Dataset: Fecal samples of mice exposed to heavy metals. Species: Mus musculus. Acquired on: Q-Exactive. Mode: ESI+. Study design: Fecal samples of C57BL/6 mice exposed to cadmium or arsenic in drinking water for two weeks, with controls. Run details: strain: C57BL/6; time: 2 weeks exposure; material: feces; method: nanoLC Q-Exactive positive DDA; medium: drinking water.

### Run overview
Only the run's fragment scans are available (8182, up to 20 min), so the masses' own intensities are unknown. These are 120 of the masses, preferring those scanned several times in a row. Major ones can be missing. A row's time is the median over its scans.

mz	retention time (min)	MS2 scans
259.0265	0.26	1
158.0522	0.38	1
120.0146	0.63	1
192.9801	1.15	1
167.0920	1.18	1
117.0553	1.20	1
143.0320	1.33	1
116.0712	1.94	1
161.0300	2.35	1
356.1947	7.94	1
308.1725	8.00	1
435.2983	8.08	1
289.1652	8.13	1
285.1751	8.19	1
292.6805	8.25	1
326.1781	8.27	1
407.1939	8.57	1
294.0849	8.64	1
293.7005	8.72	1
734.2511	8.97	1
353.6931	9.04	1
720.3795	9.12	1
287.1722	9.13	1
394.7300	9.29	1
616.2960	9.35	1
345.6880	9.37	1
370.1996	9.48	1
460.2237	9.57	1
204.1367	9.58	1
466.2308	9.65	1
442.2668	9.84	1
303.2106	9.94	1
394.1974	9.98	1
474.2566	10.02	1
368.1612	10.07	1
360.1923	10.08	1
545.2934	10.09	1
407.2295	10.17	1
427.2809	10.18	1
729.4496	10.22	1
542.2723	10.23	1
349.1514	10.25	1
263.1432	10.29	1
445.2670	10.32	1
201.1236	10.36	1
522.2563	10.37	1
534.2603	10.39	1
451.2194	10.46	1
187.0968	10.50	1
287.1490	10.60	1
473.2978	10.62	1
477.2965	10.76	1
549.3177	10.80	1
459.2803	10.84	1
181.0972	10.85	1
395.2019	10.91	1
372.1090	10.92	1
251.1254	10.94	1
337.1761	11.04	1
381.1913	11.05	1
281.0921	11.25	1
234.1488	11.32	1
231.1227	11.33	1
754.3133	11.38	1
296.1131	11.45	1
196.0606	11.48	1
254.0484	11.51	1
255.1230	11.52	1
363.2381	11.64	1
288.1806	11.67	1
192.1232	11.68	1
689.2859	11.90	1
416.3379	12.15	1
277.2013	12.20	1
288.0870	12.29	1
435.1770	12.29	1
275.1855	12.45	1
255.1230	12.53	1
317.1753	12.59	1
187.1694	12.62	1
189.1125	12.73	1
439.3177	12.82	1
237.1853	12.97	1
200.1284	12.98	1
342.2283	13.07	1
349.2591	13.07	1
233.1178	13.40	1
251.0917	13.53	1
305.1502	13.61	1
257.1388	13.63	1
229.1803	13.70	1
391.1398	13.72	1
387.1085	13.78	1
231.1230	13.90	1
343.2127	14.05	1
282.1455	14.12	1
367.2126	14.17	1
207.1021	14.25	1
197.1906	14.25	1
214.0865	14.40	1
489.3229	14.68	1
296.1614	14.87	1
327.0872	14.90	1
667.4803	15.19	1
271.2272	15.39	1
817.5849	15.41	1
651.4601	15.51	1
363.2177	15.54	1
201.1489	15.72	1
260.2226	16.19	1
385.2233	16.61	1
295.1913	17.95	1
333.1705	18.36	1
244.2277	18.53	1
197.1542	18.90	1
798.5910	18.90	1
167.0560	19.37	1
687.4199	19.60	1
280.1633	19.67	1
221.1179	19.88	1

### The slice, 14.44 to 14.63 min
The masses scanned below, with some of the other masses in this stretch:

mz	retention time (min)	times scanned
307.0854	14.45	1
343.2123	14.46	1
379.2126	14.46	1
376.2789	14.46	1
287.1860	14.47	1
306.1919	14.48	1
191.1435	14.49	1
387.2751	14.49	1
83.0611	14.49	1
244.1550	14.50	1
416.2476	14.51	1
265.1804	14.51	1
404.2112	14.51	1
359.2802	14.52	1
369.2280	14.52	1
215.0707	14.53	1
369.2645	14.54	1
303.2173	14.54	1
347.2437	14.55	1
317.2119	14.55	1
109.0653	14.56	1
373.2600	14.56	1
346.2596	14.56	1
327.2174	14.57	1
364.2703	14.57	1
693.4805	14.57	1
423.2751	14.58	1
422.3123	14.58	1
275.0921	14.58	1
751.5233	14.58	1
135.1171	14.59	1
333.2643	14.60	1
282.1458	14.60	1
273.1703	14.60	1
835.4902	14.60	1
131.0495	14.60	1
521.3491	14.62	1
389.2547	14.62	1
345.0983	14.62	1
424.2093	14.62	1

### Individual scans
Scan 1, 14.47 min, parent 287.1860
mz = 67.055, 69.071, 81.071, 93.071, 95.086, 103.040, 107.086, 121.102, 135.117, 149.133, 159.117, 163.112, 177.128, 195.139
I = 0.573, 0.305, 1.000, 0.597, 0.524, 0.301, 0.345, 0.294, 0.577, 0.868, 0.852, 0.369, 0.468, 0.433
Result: The ion is C15H27O5+. Confidence 0.97.
Fragment ions: 67.055 = C5H7+ | 69.071 = C5H9+ | 81.071 = C6H9+ | 93.071 = C7H9+ | 95.086 = C7H11+ | 103.040 = C4H7O3+ | 107.086 = C8H11+ | 121.102 = C9H13+ | 135.117 = C10H15+ | 149.133 = C11H17+ | 159.117 = C12H15+ | 177.128 = C12H17O+ | 195.139 = C12H19O2+ (C3H8O3 lost)

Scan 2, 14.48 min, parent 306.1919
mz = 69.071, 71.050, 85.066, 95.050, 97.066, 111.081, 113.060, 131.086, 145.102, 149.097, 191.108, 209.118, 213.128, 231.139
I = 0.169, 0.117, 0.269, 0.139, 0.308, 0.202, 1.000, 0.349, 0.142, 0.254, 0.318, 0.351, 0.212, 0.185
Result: C14H28NO6+; most likely C14H24O6 as [M+NH4]+. No structure assigned. Confidence 0.85.
Fragment ions: 69.071 = C5H9+ | 71.050 = C4H7O+ | 85.066 = C5H9O+ | 95.050 = C6H7O+ | 97.066 = C6H9O+ | 111.081 = C7H11O+ | 113.060 = C6H9O2+ | 131.086 = C10H11+ | 145.102 = C11H13+ | 149.097 = C10H13O+ | 191.108 = C12H15O2+ | 209.118 = C12H17O3+

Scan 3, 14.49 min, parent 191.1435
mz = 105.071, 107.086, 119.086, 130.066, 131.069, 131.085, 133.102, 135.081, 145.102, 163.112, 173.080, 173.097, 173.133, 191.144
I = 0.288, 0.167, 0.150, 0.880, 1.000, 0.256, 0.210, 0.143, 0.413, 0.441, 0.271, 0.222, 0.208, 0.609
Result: Tentative composition C13H19O+.

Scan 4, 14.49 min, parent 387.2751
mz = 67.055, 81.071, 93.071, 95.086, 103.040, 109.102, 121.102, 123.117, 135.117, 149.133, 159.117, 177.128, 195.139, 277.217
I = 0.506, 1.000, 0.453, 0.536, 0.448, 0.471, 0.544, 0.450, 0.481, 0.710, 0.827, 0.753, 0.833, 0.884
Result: A weak lead: MG 18:2;O2, C21H38O6, [M+H]+. Confidence 0.51.
Fragment ions: 67.055 = C5H7+ | 81.071 = C6H9+ | 93.071 = C7H9+ | 95.086 = C7H11+ | 103.040 = C4H7O3+ | 109.102 = C8H13+ | 121.102 = C9H13+ | 123.117 = C9H15+ | 135.117 = C10H15+ | 149.133 = C11H17+ | 159.117 = C12H15+ | 177.128 = C12H17O+ | 195.139 = C12H19O2+ | 277.217 = C18H29O2+

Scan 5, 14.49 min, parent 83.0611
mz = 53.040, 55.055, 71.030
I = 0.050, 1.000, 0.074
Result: C4H7N2+; most likely C4H6N2 as [M+H]+. No structure assigned.

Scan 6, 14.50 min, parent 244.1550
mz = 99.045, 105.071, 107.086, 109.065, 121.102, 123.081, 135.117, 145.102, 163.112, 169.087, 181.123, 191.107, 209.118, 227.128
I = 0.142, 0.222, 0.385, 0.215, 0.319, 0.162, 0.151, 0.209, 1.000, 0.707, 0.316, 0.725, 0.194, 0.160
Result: The ion is C12H22NO4+. Confidence 1.00.
Fragment ions: 99.045 = C5H7O2+ | 105.071 = C8H9+ | 107.086 = C8H11+ | 109.065 = C7H9O+ | 121.102 = C9H13+ | 123.081 = C8H11O+ | 135.117 = C10H15+ | 145.102 = C11H13+ | 163.112 = C11H15O+ | 169.087 = C9H13O3+ (C3H9NO lost) | 181.123 = C11H17O2+ (CH5NO2 lost) | 191.107 = C12H15O2+ (2 H2O + NH3 lost) | 209.118 = C12H17O3+ (H2O + NH3 lost) | 227.128 = C12H19O4+ (NH3 lost)

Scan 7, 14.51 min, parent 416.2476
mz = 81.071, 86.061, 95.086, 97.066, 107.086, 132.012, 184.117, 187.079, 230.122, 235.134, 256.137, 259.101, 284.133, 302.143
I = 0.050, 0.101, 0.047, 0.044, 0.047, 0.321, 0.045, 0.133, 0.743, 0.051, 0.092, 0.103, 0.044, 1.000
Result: Tentative formulas, best first: C21H38NO5S+, score 0.86. The first would be C21H37NO5S as [M+H]+. If C21H38NO5S+: assigned ions: 302.143 C14H24NO4S+, 284.133 C14H22NO3S+, 259.101 C12H19O4S+, 256.137 C13H22NO2S+, 235.134 C14H19O3+, 230.122 C11H20NO2S+, 187.079 C9H15O2S+, 184.117 C10H18NS+, 132.012 C4H6NO2S+, 107.086 C8H11+, 97.066 C6H9O+, 95.086 C7H11+, 86.061 C4H8NO+, 81.071 C6H9+. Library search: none.

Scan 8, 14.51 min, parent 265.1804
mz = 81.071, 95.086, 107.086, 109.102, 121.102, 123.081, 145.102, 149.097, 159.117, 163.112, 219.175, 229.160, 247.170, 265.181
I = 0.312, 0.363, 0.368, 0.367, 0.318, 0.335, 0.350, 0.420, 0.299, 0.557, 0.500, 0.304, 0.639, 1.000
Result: The ion is C16H25O3+. Confidence 1.00.
Fragment ions: 81.071 = C6H9+ | 95.086 = C7H11+ | 107.086 = C8H11+ | 109.102 = C8H13+ | 121.102 = C9H13+ | 123.081 = C8H11O+ | 145.102 = C11H13+ | 149.097 = C10H13O+ | 159.117 = C12H15+ | 163.112 = C11H15O+ | 219.175 = C15H23O+ (CH2O2 lost) | 229.160 = C16H21O+ (2 H2O lost) | 247.170 = C16H23O2+ (H2O lost) | 265.181 = precursor

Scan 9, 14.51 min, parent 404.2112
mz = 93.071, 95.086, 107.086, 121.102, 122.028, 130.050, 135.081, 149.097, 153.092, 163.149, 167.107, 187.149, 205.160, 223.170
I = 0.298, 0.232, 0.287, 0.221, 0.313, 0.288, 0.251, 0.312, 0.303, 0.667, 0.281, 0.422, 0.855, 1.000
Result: C19H34NO6S+; most likely C19H33NO6S as [M+H]+. No structure assigned. Confidence 0.98. Class: Carboxylic acids and derivatives.
Fragment ions: 93.071 = C7H9+ | 95.086 = C7H11+ | 107.086 = C8H11+ | 121.102 = C9H13+ | 122.028 = C3H8NO2S+ | 130.050 = C5H8NO3+ | 135.081 = C9H11O+ | 149.097 = C10H13O+ | 153.092 = C9H13O2+ | 163.149 = C12H19+ | 167.107 = C10H15O2+ | 187.149 = C14H19+ | 205.160 = C14H21O+ | 223.170 = C14H23O2+

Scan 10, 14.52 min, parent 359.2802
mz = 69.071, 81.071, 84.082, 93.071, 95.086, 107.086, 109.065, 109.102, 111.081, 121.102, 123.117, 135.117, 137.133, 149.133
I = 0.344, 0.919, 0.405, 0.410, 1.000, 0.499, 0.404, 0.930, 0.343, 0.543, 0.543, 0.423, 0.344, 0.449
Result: Low-mass fragments fit 149.133 C11H17+, 137.133 C10H17+, 135.117 C10H15+, 123.117 C9H15+, 121.102 C9H13+, 111.081 C7H11O+, 109.102 C8H13+, 109.065 C7H9O+, 107.086 C8H11+, 95.086 C7H11+, 93.071 C7H9+, 84.082 C5H10N+, 81.071 C6H9+, 69.071 C5H9+. Often a marker: 84.082 (lysine or pipecolate immonium); isomers are possible. Formula: undetermined. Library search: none.

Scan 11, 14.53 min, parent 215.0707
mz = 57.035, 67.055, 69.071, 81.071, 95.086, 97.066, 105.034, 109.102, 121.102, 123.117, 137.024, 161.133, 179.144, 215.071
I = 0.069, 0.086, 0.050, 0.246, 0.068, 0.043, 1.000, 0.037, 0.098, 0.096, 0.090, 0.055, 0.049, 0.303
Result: C13H11O3+; most likely C13H10O3 as [M+H]+. No structure assigned. Confidence 0.99.
Fragment ions: 57.035 = C3H5O+ | 67.055 = C5H7+ | 105.034 = C7H5O+ | 137.024 = C7H5O3+ (C6H6 lost) | 215.071 = precursor

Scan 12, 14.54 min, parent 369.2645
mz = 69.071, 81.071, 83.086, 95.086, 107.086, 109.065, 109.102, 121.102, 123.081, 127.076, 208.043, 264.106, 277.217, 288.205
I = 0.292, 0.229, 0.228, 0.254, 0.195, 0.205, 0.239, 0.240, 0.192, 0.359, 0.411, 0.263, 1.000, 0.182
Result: The ion is C21H37O5+. Confidence 0.93.
Fragment ions: 69.071 = C5H9+ | 81.071 = C6H9+ | 83.086 = C6H11+ | 95.086 = C7H11+ | 107.086 = C8H11+ | 109.065 = C7H9O+ | 109.102 = C8H13+ | 121.102 = C9H13+ | 123.081 = C8H11O+ | 127.076 = C7H11O2+ | 277.217 = C18H29O2+ (C3H8O3 lost)

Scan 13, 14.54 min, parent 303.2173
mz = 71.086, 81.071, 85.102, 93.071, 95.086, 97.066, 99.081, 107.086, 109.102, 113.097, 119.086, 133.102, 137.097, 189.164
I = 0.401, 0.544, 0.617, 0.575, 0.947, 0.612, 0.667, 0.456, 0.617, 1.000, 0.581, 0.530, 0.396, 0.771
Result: C16H31O5+; most likely C16H30O5 as [M+H]+. No structure assigned. Confidence 0.98.
Fragment ions: 71.086 = C5H11+ | 81.071 = C6H9+ | 85.102 = C6H13+ | 93.071 = C7H9+ | 95.086 = C7H11+ | 97.066 = C6H9O+ | 99.081 = C6H11O+ | 107.086 = C8H11+ | 109.102 = C8H13+ | 113.097 = C7H13O+ | 119.086 = C9H11+ | 133.102 = C10H13+ | 137.097 = C9H13O+ | 189.164 = C14H21+

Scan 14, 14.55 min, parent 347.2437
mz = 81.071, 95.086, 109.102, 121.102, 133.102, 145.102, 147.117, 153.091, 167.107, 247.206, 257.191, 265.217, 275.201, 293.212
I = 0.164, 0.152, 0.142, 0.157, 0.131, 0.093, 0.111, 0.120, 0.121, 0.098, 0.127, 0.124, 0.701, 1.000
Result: C18H35O6+; most likely C18H34O6 as [M+H]+. No structure assigned. Confidence 1.00. Class: Fatty Acyls.
Fragment ions: 81.071 = C6H9+ | 95.086 = C7H11+ | 109.102 = C8H13+ | 121.102 = C9H13+ | 133.102 = C10H13+ | 145.102 = C11H13+ | 147.117 = C11H15+ | 153.091 = C9H13O2+ | 167.107 = C10H15O2+ | 247.206 = C17H27O+ | 257.191 = C18H25O+ | 265.217 = C17H29O2+ | 275.201 = C18H27O2+ | 293.212 = C18H29O3+ (3 H2O lost)

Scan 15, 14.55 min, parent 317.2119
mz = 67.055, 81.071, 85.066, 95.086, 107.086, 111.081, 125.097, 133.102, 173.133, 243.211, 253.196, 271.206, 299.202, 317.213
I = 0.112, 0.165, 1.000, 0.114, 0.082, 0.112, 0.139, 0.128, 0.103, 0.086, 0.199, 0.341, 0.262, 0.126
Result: The ion is C20H29O3+. Confidence 1.00.
Fragment ions: 67.055 = C5H7+ | 81.071 = C6H9+ | 85.066 = C5H9O+ | 95.086 = C7H11+ | 107.086 = C8H11+ | 111.081 = C7H11O+ | 125.097 = C8H13O+ | 133.102 = C10H13+ | 173.133 = C13H17+ | 243.211 = C18H27+ (C2H2O3 lost) | 253.196 = C19H25+ (CH2O2 + H2O lost) | 271.206 = C19H27O+ (CH2O2 lost) | 299.202 = C20H27O2+ (H2O lost) | 317.213 = precursor

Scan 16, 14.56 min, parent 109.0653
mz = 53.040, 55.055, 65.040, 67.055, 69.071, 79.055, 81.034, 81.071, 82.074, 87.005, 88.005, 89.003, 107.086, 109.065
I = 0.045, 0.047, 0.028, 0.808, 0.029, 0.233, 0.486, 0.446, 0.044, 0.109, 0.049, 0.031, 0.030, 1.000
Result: The ion is C7H9O+. Confidence 1.00.
Fragment ions: 53.040 = C4H5+ (C3H4O lost) | 55.055 = C4H7+ (C3H2O lost) | 67.055 = C5H7+ (C2H2O lost) | 79.055 = C6H7+ (CH2O lost) | 81.034 = C5H5O+ (C2H4 lost) | 81.071 = C6H9+ (CO lost) | 109.065 = precursor

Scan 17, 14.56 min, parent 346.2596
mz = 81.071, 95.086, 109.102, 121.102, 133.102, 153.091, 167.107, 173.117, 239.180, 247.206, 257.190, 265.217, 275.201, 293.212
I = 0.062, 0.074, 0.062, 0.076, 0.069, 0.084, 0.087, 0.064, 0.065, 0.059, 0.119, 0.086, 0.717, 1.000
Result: C18H36NO5+; most likely C18H32O5 as [M+NH4]+. No structure assigned. Confidence 0.96.
Fragment ions: 81.071 = C6H9+ | 95.086 = C7H11+ | 109.102 = C8H13+ | 121.102 = C9H13+ | 133.102 = C10H13+ | 153.091 = C9H13O2+ | 167.107 = C10H15O2+ | 173.117 = C9H17O3+ | 247.206 = C17H27O+ | 257.190 = C18H25O+ | 265.217 = C17H29O2+ | 275.201 = C18H27O2+ | 293.212 = C18H29O3+ (2 H2O + NH3 lost)

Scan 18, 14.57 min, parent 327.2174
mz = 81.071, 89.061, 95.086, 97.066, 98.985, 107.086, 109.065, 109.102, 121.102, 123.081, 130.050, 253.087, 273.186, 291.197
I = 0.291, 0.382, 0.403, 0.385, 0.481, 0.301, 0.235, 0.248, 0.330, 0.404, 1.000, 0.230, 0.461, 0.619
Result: Tentative composition C18H31O5+. Confidence 0.57.
Fragment ions: 81.071 = C6H9+ | 95.086 = C7H11+ | 97.066 = C6H9O+ | 107.086 = C8H11+ | 109.065 = C7H9O+ | 109.102 = C8H13+ | 121.102 = C9H13+ | 123.081 = C8H11O+ | 273.186 = C18H25O2+ (3 H2O lost) | 291.197 = C18H27O3+ (2 H2O lost)

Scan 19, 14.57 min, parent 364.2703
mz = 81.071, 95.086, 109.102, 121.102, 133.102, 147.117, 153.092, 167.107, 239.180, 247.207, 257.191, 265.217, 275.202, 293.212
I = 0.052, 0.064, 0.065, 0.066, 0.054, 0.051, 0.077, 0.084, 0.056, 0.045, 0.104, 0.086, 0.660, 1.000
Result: Comes out with scan 14, and the two masses fit one molecule, C18H34O6, as [M+H]+ there and [M+NH4]+ here. The ion is then C18H38NO6+.
Fragment ions: 81.071 = C6H9+ | 95.086 = C7H11+ | 109.102 = C8H13+ | 121.102 = C9H13+ | 133.102 = C10H13+ | 147.117 = C11H15+ | 153.092 = C9H13O2+ | 167.107 = C10H15O2+ | 247.207 = C17H27O+ | 265.217 = C17H29O2+ | 275.202 = C18H27O2+ | 293.212 = C18H29O3+
Possible structures for C18H34O6 [M+NH4]+ (probability): Phloionic acid, O=C(O)CCCCCCCC(O)C(O)CCCCCCCC(=O)O: 46% | other: 54%

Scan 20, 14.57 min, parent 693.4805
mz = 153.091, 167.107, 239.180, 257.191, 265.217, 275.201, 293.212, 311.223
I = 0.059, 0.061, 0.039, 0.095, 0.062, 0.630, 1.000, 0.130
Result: Appears at about the same time as scan 14, and together they fit one molecule, C18H34O6, as [M+H]+ there and [2M+H]+ here. The ion is then C36H69O12+.
Fragment ions: 153.091 = C9H13O2+ | 167.107 = C10H15O2+ | 257.191 = C18H25O+ | 265.217 = C17H29O2+ | 275.201 = C18H27O2+ | 293.212 = C18H29O3+ | 311.223 = C18H31O4+
Possible structures for C18H34O6 [2M+H]+ (probability): Phloionic acid, O=C(O)CCCCCCCC(O)C(O)CCCCCCCC(=O)O: 20% | other: 80%

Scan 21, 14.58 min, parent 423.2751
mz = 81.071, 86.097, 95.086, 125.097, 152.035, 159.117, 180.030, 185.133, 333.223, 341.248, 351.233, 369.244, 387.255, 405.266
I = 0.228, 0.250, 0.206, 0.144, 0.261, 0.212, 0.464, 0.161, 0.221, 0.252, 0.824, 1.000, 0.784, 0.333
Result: Losses from the precursor: H2O to 405.266, 2 H2O to 387.255, 3 H2O to 369.244. Low-mass fragments fit 159.117 C12H15+, 125.097 C8H13O+, 95.086 C7H11+, 86.097 C5H12N+, 81.071 C6H9+. Often a marker: 86.097 (leucine or isoleucine immonium); isomers are possible. Formula: undetermined. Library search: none.

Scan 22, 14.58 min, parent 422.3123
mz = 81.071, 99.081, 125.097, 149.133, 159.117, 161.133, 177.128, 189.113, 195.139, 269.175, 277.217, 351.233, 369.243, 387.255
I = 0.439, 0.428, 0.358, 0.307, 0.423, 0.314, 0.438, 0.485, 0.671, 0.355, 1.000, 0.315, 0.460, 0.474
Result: A weak lead: MG 18:1;O3, C21H40O7, [M+NH4]+. Confidence 0.59.
Fragment ions: 81.071 = C6H9+ | 99.081 = C6H11O+ | 125.097 = C8H13O+ | 149.133 = C11H17+ | 159.117 = C12H15+ | 161.133 = C12H17+ | 177.128 = C12H17O+ | 189.113 = C9H17O4+ | 195.139 = C12H19O2+ | 277.217 = C18H29O2+

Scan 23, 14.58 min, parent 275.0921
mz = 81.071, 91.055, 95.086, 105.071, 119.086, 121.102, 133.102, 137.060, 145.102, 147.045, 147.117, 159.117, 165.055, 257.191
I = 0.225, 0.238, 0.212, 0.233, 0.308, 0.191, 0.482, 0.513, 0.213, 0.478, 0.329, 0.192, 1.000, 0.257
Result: C15H15O5+; most likely C15H14O5 as [M+H]+. No structure assigned. Confidence 0.93.
Fragment ions: 81.071 = C6H9+ | 91.055 = C7H7+ | 95.086 = C7H11+ | 105.071 = C8H9+ | 119.086 = C9H11+ | 137.060 = C8H9O2+ | 145.102 = C11H13+ | 147.045 = C9H7O2+ | 159.117 = C12H15+ | 165.055 = C9H9O3+

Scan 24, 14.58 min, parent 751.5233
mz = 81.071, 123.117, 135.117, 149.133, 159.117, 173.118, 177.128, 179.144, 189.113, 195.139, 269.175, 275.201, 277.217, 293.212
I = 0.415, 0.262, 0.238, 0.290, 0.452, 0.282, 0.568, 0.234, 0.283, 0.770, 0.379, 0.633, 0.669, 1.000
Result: Low-mass fragments fit 159.117 C12H15+, 149.133 C11H17+, 135.117 C10H15+, 123.117 C9H15+, 81.071 C6H9+. Tentative formulas, best first: C39H75O13+, score 0.45. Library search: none.

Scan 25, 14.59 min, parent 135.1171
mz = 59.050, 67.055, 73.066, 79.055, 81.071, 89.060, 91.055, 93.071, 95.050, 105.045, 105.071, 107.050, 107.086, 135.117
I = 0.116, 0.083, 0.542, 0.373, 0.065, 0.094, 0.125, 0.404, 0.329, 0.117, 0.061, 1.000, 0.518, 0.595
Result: The ion is C10H15+.

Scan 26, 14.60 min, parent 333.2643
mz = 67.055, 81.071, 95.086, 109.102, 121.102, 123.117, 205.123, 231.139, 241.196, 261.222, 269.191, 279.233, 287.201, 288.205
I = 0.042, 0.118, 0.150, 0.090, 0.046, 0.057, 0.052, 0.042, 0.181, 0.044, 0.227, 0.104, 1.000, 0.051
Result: C18H37O5+; most likely C18H36O5 as [M+H]+. No structure assigned. Much of the strong signal is not assigned to this ion.

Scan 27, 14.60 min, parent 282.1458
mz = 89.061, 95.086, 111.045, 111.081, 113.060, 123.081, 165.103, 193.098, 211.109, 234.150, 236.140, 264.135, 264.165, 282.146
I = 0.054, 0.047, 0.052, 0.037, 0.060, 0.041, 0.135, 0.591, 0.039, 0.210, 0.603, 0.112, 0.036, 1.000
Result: C13H20N3O4+; most likely C13H19N3O4 as [M+H]+. No structure assigned. Confidence 0.82. Class: Carboxylic acids and derivatives.
Fragment ions: 89.061 = C4H9O2+ | 95.086 = C7H11+ | 111.045 = C6H7O2+ | 111.081 = C7H11O+ | 113.060 = C6H9O2+ | 123.081 = C8H11O+ | 165.103 = C9H13N2O+ | 193.098 = C10H13N2O2+ (C3H7NO2 lost) | 211.109 = C10H15N2O3+ (C3H5NO lost) | 236.140 = C12H18N3O2+ (CH2O2 lost) | 264.135 = C13H18N3O3+ (H2O lost) | 282.146 = precursor

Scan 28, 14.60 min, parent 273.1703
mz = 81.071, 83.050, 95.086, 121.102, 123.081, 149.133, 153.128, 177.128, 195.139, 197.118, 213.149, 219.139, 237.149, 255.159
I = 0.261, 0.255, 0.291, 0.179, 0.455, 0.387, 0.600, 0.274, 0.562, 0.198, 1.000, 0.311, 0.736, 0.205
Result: C14H25O5+; most likely C14H24O5 as [M+H]+. No structure assigned. Confidence 0.82.
Fragment ions: 81.071 = C6H9+ | 83.050 = C5H7O+ | 95.086 = C7H11+ | 121.102 = C9H13+ | 123.081 = C8H11O+ | 149.133 = C11H17+ | 153.128 = C10H17O+ | 177.128 = C12H17O+ | 195.139 = C12H19O2+ (C2H6O3 lost) | 197.118 = C11H17O3+ (C3H8O2 lost) | 213.149 = C12H21O3+ (C2H4O2 lost) | 219.139 = C14H19O2+ (3 H2O lost) | 237.149 = C14H21O3+ (2 H2O lost)

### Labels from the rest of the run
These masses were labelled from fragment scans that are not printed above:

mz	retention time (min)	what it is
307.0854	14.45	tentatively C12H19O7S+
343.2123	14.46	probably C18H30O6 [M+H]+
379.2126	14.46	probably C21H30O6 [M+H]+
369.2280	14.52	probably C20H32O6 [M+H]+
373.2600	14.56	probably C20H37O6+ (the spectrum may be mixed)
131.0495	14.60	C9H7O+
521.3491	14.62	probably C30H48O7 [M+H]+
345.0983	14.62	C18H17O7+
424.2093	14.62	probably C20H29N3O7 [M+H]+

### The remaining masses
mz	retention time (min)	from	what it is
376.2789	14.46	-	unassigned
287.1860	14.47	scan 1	C15H27O5+
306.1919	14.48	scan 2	probably C14H24O6 [M+NH4]+
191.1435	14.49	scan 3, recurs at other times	tentatively C13H19O+ (perhaps background, or a peak's tail)
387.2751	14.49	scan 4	tentatively MG 18:2;O2, C21H38O6 [M+H]+
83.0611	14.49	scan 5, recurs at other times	probably C4H6N2 [M+H]+ (perhaps background, or a peak's tail)
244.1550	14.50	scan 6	C12H22NO4+
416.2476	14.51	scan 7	unassigned
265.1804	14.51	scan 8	C16H25O3+
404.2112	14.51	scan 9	probably C19H33NO6S [M+H]+
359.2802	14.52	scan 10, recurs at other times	unassigned (perhaps background, or a peak's tail)
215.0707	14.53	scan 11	probably C13H10O3 [M+H]+
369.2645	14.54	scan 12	C21H37O5+
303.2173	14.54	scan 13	probably C16H30O5 [M+H]+
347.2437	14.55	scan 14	probably C18H34O6 [M+H]+
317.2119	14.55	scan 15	C20H29O3+
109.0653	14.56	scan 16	C7H9O+
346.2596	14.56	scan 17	probably C18H32O5 [M+NH4]+
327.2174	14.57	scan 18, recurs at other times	tentatively C18H31O5+ (perhaps background, or a peak's tail)
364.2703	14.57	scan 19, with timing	probably [M+NH4]+ of the molecule that gives 347.2437 (C18H34O6)
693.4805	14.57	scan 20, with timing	probably [2M+H]+ of the molecule that gives 347.2437 (C18H34O6)
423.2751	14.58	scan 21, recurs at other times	unassigned (perhaps background, or a peak's tail)
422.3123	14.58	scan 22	tentatively MG 18:1;O3, C21H40O7 [M+NH4]+
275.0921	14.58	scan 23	probably C15H14O5 [M+H]+
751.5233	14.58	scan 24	unassigned
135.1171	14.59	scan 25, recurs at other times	probably C10H15+ (perhaps background, or a peak's tail)
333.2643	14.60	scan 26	probably C18H36O5 [M+H]+ (the spectrum may be mixed)
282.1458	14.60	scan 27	probably C13H19N3O4 [M+H]+
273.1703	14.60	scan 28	probably C14H24O5 [M+H]+
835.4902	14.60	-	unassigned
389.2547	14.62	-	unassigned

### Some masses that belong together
- At 14.55 min, 3 masses probably come from one molecule, C18H34O6: 347.2437 [M+H]+, 364.2703 [M+NH4]+ and 693.4805 [2M+H]+.